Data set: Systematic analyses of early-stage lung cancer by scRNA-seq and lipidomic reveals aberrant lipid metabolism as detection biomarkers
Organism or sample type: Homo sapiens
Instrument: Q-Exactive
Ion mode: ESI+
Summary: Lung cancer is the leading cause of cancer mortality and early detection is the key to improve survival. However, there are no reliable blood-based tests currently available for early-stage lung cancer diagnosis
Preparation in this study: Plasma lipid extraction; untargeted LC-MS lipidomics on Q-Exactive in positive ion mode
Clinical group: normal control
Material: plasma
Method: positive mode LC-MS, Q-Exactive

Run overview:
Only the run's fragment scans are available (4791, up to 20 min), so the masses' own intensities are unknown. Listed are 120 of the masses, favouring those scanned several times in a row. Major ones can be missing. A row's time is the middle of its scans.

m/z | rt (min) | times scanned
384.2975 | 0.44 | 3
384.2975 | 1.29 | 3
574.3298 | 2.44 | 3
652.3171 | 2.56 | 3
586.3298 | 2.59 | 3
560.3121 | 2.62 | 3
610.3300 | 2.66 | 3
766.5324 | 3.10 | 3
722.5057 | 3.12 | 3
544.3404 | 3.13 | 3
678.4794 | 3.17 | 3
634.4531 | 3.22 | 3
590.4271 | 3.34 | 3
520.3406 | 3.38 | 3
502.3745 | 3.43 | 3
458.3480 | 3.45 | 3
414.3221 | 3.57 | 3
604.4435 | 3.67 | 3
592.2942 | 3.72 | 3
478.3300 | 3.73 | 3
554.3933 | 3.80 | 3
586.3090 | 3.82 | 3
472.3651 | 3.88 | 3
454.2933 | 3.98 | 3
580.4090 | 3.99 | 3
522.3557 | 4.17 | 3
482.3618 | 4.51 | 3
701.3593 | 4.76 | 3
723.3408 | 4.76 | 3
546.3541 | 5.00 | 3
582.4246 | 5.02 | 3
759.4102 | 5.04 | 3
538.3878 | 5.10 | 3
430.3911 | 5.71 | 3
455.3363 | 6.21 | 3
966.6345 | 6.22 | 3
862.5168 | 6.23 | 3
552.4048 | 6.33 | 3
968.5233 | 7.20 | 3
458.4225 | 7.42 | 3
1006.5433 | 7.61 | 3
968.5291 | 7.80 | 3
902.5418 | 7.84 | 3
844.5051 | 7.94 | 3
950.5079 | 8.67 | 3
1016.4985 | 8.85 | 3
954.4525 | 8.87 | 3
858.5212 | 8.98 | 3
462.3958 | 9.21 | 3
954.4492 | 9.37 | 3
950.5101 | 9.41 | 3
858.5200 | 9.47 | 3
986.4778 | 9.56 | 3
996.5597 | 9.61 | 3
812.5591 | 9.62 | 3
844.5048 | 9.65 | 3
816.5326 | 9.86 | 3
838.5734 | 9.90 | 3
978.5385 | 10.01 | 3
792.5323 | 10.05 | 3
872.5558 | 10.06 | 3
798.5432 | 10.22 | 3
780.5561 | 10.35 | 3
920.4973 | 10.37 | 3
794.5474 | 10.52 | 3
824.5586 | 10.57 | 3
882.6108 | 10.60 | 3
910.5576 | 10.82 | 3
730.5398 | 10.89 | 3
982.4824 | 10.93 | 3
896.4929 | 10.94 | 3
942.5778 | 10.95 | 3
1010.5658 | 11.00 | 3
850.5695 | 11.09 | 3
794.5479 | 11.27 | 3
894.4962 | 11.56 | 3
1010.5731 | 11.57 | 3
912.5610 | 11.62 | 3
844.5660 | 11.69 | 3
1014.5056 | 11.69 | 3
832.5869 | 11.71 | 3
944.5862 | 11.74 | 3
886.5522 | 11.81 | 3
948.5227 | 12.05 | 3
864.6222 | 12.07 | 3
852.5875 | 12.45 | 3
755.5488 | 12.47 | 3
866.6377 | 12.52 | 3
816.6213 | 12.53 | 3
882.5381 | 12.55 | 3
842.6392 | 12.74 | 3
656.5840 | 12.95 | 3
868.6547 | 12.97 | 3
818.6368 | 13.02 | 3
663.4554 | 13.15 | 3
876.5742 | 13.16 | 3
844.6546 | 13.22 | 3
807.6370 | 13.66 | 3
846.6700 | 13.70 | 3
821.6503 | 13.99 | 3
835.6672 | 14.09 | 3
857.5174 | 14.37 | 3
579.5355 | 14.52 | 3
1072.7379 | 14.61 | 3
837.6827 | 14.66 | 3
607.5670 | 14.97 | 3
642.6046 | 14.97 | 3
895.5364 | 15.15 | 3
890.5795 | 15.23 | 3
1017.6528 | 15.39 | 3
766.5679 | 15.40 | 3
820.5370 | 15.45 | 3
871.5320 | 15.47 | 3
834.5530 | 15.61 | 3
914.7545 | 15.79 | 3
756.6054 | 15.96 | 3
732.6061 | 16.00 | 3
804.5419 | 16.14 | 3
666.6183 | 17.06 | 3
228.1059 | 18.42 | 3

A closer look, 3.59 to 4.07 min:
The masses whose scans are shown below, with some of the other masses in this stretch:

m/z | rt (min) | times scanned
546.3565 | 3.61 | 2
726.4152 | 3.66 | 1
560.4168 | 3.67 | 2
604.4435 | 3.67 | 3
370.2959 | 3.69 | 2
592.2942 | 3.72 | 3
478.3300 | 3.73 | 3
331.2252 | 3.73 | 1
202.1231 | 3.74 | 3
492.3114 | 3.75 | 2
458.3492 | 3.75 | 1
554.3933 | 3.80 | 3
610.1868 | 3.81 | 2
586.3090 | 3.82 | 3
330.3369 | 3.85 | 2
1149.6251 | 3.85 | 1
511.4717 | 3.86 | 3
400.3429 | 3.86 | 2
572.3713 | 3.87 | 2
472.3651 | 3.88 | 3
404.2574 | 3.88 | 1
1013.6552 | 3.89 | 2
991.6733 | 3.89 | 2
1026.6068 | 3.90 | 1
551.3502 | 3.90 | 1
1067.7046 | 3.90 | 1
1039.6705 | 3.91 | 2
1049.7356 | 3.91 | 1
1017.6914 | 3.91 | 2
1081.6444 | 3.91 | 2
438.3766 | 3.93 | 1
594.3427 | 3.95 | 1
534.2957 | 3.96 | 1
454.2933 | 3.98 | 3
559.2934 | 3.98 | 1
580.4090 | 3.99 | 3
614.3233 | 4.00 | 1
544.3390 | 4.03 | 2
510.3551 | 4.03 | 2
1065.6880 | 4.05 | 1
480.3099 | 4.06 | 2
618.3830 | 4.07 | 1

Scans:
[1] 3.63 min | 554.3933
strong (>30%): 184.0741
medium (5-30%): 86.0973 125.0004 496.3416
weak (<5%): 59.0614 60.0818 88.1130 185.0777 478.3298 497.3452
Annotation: Likely formula C26H53N2O7P ([M+NH4]+, ion C26H57N3O7P+). Estimated probability 0.70.
Peak formulas, by exact mass: 496.3416: C24H51NO7P+ (loss of C2H6N2); 86.0973: C5H12N+; 59.0614: C2H7N2+

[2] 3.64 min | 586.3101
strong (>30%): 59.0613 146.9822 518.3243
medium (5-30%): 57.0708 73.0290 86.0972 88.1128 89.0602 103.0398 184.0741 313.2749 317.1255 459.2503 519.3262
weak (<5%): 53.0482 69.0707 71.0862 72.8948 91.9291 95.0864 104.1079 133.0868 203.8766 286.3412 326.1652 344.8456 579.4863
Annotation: Small ions: 103.0398 C4H7O3+, 89.0602 C4H9O2+, 88.1128 C5H14N+, 86.0972 C5H12N+, 73.0290 C3H5O2+, 59.0613 C2H7N2+, 57.0708 C4H9+. Formula: undetermined. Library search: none.

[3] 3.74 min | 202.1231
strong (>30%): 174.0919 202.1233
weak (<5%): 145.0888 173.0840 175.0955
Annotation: [M+H]+ of C13H15NO; best candidate, uncertain: 6-ethoxy-2,4-dimethylquinoline, CCOc1ccc2nc(C)cc(C)c2c1. Estimated probability 0.67. Class: Quinolines and derivatives.
Peak formulas, by exact mass: 202.1233: C13H16NO+ (precursor); 174.0919: C11H12NO+ (loss of C2H4)
Possible structures for C13H15NO [M+H]+ (probability): 0.67 6-ethoxy-2,4-dimethylquinoline, CCOc1ccc2nc(C)cc(C)c2c1; 0.33 none of these

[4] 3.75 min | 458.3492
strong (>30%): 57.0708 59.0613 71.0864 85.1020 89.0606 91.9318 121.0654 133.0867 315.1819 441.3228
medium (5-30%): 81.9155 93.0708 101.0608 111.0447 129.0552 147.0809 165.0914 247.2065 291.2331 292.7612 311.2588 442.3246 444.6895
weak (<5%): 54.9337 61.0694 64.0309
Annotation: Tentatively CCCCCCC(C)(C)c1ccc(OCCOCCOCCOCCOCCO)cc1 or a related isomer (C25H44O6, [M+NH4]+). Estimated probability 0.51.
Peak formulas, by exact mass: 441.3228: C25H45O6+ (loss of NH3); 315.1819: C16H27O6+; 311.2588: C19H35O3+; 247.2065: C17H27O+; 165.0914: C10H13O2+; 147.0809: C10H11O+; 129.0552: C6H9O3+; 121.0654: C8H9O+; 111.0447: C6H7O2+; 101.0608: C5H9O2+; 93.0708: C7H9+; 85.1020: C6H13+; 71.0864: C5H11+; 57.0708: C4H9+
Possible structures for C25H44O6 [M+NH4]+ (probability): 0.19 CCCCCCC(C)(C)c1ccc(OCCOCCOCCOCCOCCO)cc1; 0.16 CCCCCCCCCc1ccc(OCCOCCOCCOCCOCCO)cc1; 0.65 none of these

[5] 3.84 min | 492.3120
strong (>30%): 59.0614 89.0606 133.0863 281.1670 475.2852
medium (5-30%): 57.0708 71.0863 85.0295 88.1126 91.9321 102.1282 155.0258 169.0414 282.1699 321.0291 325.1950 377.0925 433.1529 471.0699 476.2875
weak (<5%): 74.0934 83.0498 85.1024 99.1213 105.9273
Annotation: Tentative composition C25H47ClNO6+. Estimated probability 0.69.
Peak formulas, by exact mass: 475.2852: C25H44ClO6+ (loss of NH3); 169.0414: C9H10ClO+; 155.0258: C8H8ClO+; 85.1024: C6H13+; 85.0295: C4H5O2+; 83.0498: C5H7O+; 71.0863: C5H11+; 57.0708: C4H9+

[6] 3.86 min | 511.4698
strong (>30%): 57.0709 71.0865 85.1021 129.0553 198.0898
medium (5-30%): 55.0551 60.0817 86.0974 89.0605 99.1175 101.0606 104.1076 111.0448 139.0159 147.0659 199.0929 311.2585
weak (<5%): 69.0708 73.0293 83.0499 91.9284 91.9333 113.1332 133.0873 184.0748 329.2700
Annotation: Small ions: 104.1076 C5H14NO+, 99.1175 C7H15+, 89.0605 C4H9O2+, 86.0974 C5H12N+, 85.1021 C6H13+, 71.0865 C5H11+, 60.0817 C3H10N+, 57.0709 C4H9+, 55.0551 C4H7+. Formula: undetermined. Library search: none.

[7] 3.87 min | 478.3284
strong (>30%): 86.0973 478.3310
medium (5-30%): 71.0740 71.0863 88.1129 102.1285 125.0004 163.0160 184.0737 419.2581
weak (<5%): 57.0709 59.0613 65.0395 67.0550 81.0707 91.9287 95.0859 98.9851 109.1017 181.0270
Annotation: Likely the lipid LPC 16:0 (C24H50NO7P, [M+H-H2O]+). Estimated probability 0.80.
Peak formulas, by exact mass: 478.3310: C24H49NO6P+ (precursor); 419.2581: C21H40O6P+ (loss of C3H9N); 184.0737: C5H15NO4P+; 181.0270: C5H10O5P+; 163.0160: C5H8O4P+; 125.0004: C2H6O4P+; 102.1285: C6H16N+; 88.1129: C5H14N+; 86.0973: C5H12N+; 71.0863: C5H11+

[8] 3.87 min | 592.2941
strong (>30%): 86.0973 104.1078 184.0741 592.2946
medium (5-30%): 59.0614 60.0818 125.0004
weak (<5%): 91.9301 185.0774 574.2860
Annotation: Small ions: 104.1078 C5H14NO+, 86.0973 C5H12N+, 60.0818 C3H10N+, 59.0614 C2H7N2+. Formula: undetermined. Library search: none.

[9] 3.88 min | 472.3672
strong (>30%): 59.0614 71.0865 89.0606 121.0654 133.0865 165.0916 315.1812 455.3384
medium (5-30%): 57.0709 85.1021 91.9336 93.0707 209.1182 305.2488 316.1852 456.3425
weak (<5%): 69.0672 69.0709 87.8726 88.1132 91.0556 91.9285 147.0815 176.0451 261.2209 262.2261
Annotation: Likely formula C26H46O6 ([M+NH4]+, ion C26H50NO6+). Estimated probability 0.74.
Peak formulas, by exact mass: 455.3384: C26H47O6+ (loss of NH3); 315.1812: C16H27O6+; 209.1182: C12H17O3+; 165.0916: C10H13O2+; 147.0815: C10H11O+; 121.0654: C8H9O+; 93.0707: C7H9+; 85.1021: C6H13+; 71.0865: C5H11+; 69.0709: C5H9+; 57.0709: C4H9+

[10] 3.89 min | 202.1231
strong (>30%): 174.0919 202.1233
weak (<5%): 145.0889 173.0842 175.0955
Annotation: [M+H]+ of C13H15NO; best candidate, uncertain: 6-ethoxy-2,4-dimethylquinoline, CCOc1ccc2nc(C)cc(C)c2c1. Estimated probability 0.67. Class: Quinolines and derivatives.
Peak formulas, by exact mass: 202.1233: C13H16NO+ (precursor); 174.0919: C11H12NO+ (loss of C2H4)
Possible structures for C13H15NO [M+H]+ (probability): 0.67 6-ethoxy-2,4-dimethylquinoline, CCOc1ccc2nc(C)cc(C)c2c1; 0.33 none of these

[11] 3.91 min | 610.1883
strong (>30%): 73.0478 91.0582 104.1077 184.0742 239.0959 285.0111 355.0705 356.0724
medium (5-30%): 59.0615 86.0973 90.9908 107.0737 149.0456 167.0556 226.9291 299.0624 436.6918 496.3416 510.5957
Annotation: Likely siloxane background ion. Estimated probability 0.95.

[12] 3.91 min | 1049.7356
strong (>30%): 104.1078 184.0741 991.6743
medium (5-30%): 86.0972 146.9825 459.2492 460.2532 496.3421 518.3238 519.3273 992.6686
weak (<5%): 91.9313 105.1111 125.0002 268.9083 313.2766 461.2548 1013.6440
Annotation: Small ions: 104.1078 C5H14NO+, 86.0972 C5H12N+. Formula: undetermined. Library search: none.

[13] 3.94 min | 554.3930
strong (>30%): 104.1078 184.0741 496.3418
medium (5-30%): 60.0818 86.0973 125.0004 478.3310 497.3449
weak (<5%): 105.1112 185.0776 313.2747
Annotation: Likely formula C26H53N2O7P ([M+NH4]+, ion C26H57N3O7P+). Estimated probability 0.72.
Peak formulas, by exact mass: 496.3418: C24H51NO7P+ (loss of C2H6N2); 478.3310: C24H49NO6P+ (loss of C2H8N2O); 104.1078: C5H14NO+; 86.0973: C5H12N+; 60.0818: C3H10N+

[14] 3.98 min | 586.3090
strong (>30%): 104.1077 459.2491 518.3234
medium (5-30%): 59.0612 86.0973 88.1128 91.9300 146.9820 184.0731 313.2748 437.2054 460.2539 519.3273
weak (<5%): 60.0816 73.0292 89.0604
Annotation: Small ions: 104.1077 C5H14NO+, 88.1128 C5H14N+, 86.0973 C5H12N+, 59.0612 C2H7N2+. Formula: undetermined. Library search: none.

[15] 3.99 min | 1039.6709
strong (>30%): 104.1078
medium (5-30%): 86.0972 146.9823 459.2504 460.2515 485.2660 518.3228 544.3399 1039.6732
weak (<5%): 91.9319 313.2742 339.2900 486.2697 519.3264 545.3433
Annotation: Likely the lipid LPC 18:2 (C26H50NO7P, [2M+H]+). Another ion of the same compound would help confirm this. Estimated probability 0.75.
Peak formulas, by exact mass: 1039.6732: C52H101N2O14P2+ (precursor); 104.1078: C5H14NO+; 86.0972: C5H12N+

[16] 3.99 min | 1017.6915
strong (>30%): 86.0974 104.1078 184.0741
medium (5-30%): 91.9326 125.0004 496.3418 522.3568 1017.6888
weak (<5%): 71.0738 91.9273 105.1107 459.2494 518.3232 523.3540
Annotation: Small ions: 104.1078 C5H14NO+, 86.0974 C5H12N+. Formula: undetermined. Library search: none.

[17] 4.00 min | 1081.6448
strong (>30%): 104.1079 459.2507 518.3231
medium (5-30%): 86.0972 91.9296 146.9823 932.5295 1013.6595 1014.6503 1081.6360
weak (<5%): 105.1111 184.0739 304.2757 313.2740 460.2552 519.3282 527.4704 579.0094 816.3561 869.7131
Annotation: Small ions: 104.1079 C5H14NO+, 86.0972 C5H12N+. Formula: undetermined. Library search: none.

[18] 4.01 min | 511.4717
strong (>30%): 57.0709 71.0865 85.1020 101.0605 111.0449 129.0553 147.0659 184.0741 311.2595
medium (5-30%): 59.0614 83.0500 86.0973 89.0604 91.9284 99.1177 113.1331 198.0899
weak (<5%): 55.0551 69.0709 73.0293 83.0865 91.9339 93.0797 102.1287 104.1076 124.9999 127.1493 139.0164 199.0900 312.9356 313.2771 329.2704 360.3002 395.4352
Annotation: Small ions: 113.1331 C8H17+, 99.1177 C7H15+, 89.0604 C4H9O2+, 86.0973 C5H12N+, 85.1020 C6H13+, 71.0865 C5H11+, 59.0614 C2H7N2+, 57.0709 C4H9+. Formula: undetermined. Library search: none.

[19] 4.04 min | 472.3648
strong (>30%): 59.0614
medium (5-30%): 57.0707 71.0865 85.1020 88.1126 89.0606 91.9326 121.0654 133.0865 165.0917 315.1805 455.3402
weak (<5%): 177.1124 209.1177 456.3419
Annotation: Likely formula C26H46O6 ([M+NH4]+, ion C26H50NO6+). Some main peaks are unassigned, so the spectrum may be mixed.

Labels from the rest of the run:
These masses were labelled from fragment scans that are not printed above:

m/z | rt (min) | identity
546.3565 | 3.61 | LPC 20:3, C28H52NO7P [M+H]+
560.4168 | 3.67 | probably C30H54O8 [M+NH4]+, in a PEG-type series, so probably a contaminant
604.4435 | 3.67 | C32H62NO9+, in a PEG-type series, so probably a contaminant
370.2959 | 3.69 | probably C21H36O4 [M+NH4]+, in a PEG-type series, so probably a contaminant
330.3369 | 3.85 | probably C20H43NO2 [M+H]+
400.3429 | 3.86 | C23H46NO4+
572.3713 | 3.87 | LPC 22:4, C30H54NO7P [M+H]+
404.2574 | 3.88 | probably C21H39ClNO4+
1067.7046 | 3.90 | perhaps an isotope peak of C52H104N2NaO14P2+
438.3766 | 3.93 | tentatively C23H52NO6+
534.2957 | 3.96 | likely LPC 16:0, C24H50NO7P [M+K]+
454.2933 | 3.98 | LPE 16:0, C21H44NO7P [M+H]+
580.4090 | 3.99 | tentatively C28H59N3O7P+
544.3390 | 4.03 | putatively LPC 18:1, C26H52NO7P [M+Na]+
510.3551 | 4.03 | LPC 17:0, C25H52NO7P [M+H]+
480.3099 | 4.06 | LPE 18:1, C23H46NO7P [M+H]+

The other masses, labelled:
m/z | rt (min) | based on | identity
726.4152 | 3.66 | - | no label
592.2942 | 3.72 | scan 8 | no label
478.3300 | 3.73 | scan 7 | likely LPC 16:0, C24H50NO7P [M+H-H2O]+
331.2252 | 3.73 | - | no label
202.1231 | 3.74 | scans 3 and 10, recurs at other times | tentatively 6-ethoxy-2,4-dimethylquinoline, C13H15NO [M+H]+ (perhaps background, or a peak's tail)
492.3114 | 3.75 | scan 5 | tentatively C25H47ClNO6+, in a PEG-type series, so probably a contaminant
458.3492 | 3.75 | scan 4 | tentatively CCCCCCC(C)(C)c1ccc(OCCOCCOCCOCCOCCO)cc1 or an isomer, C25H44O6 [M+NH4]+, usually a lab contaminant
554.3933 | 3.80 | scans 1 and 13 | probably C26H53N2O7P [M+NH4]+
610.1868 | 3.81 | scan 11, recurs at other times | probably a siloxane background ion (perhaps background, or a peak's tail)
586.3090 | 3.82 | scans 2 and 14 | no label
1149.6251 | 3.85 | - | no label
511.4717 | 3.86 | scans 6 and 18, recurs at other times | no label (perhaps background, or a peak's tail)
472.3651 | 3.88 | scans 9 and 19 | probably C26H46O6 [M+NH4]+, in a PEG-type series, so probably a contaminant
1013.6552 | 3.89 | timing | probably [2M+Na]+ of the molecule that gives 534.2957 (likely LPC 16:0)
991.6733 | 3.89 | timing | probably [2M+H]+ of the molecule that gives 534.2957 (likely LPC 16:0)
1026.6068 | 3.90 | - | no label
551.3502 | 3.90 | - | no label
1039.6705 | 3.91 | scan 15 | likely LPC 18:2, C26H50NO7P [2M+H]+
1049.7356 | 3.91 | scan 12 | no label
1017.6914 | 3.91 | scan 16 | no label
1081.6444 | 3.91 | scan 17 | no label
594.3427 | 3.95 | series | likely an ethoxylated polymer, one of a series with steps of C2H4O
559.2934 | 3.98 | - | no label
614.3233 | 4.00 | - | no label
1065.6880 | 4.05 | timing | probably [2M+Na]+ of the molecule that gives 544.3390 (putatively LPC 18:1)
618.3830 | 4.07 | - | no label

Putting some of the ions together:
- At 3.96 min, 3 masses probably come from one molecule, likely LPC 16:0 (C24H50NO7P): 534.2957 [M+K]+, 991.6733 [2M+H]+ and 1013.6552 [2M+Na]+.
- At 4.03 min, 2 masses probably come from one molecule, putatively LPC 18:1 (C26H52NO7P): 544.3390 [M+Na]+ and 1065.6880 [2M+Na]+.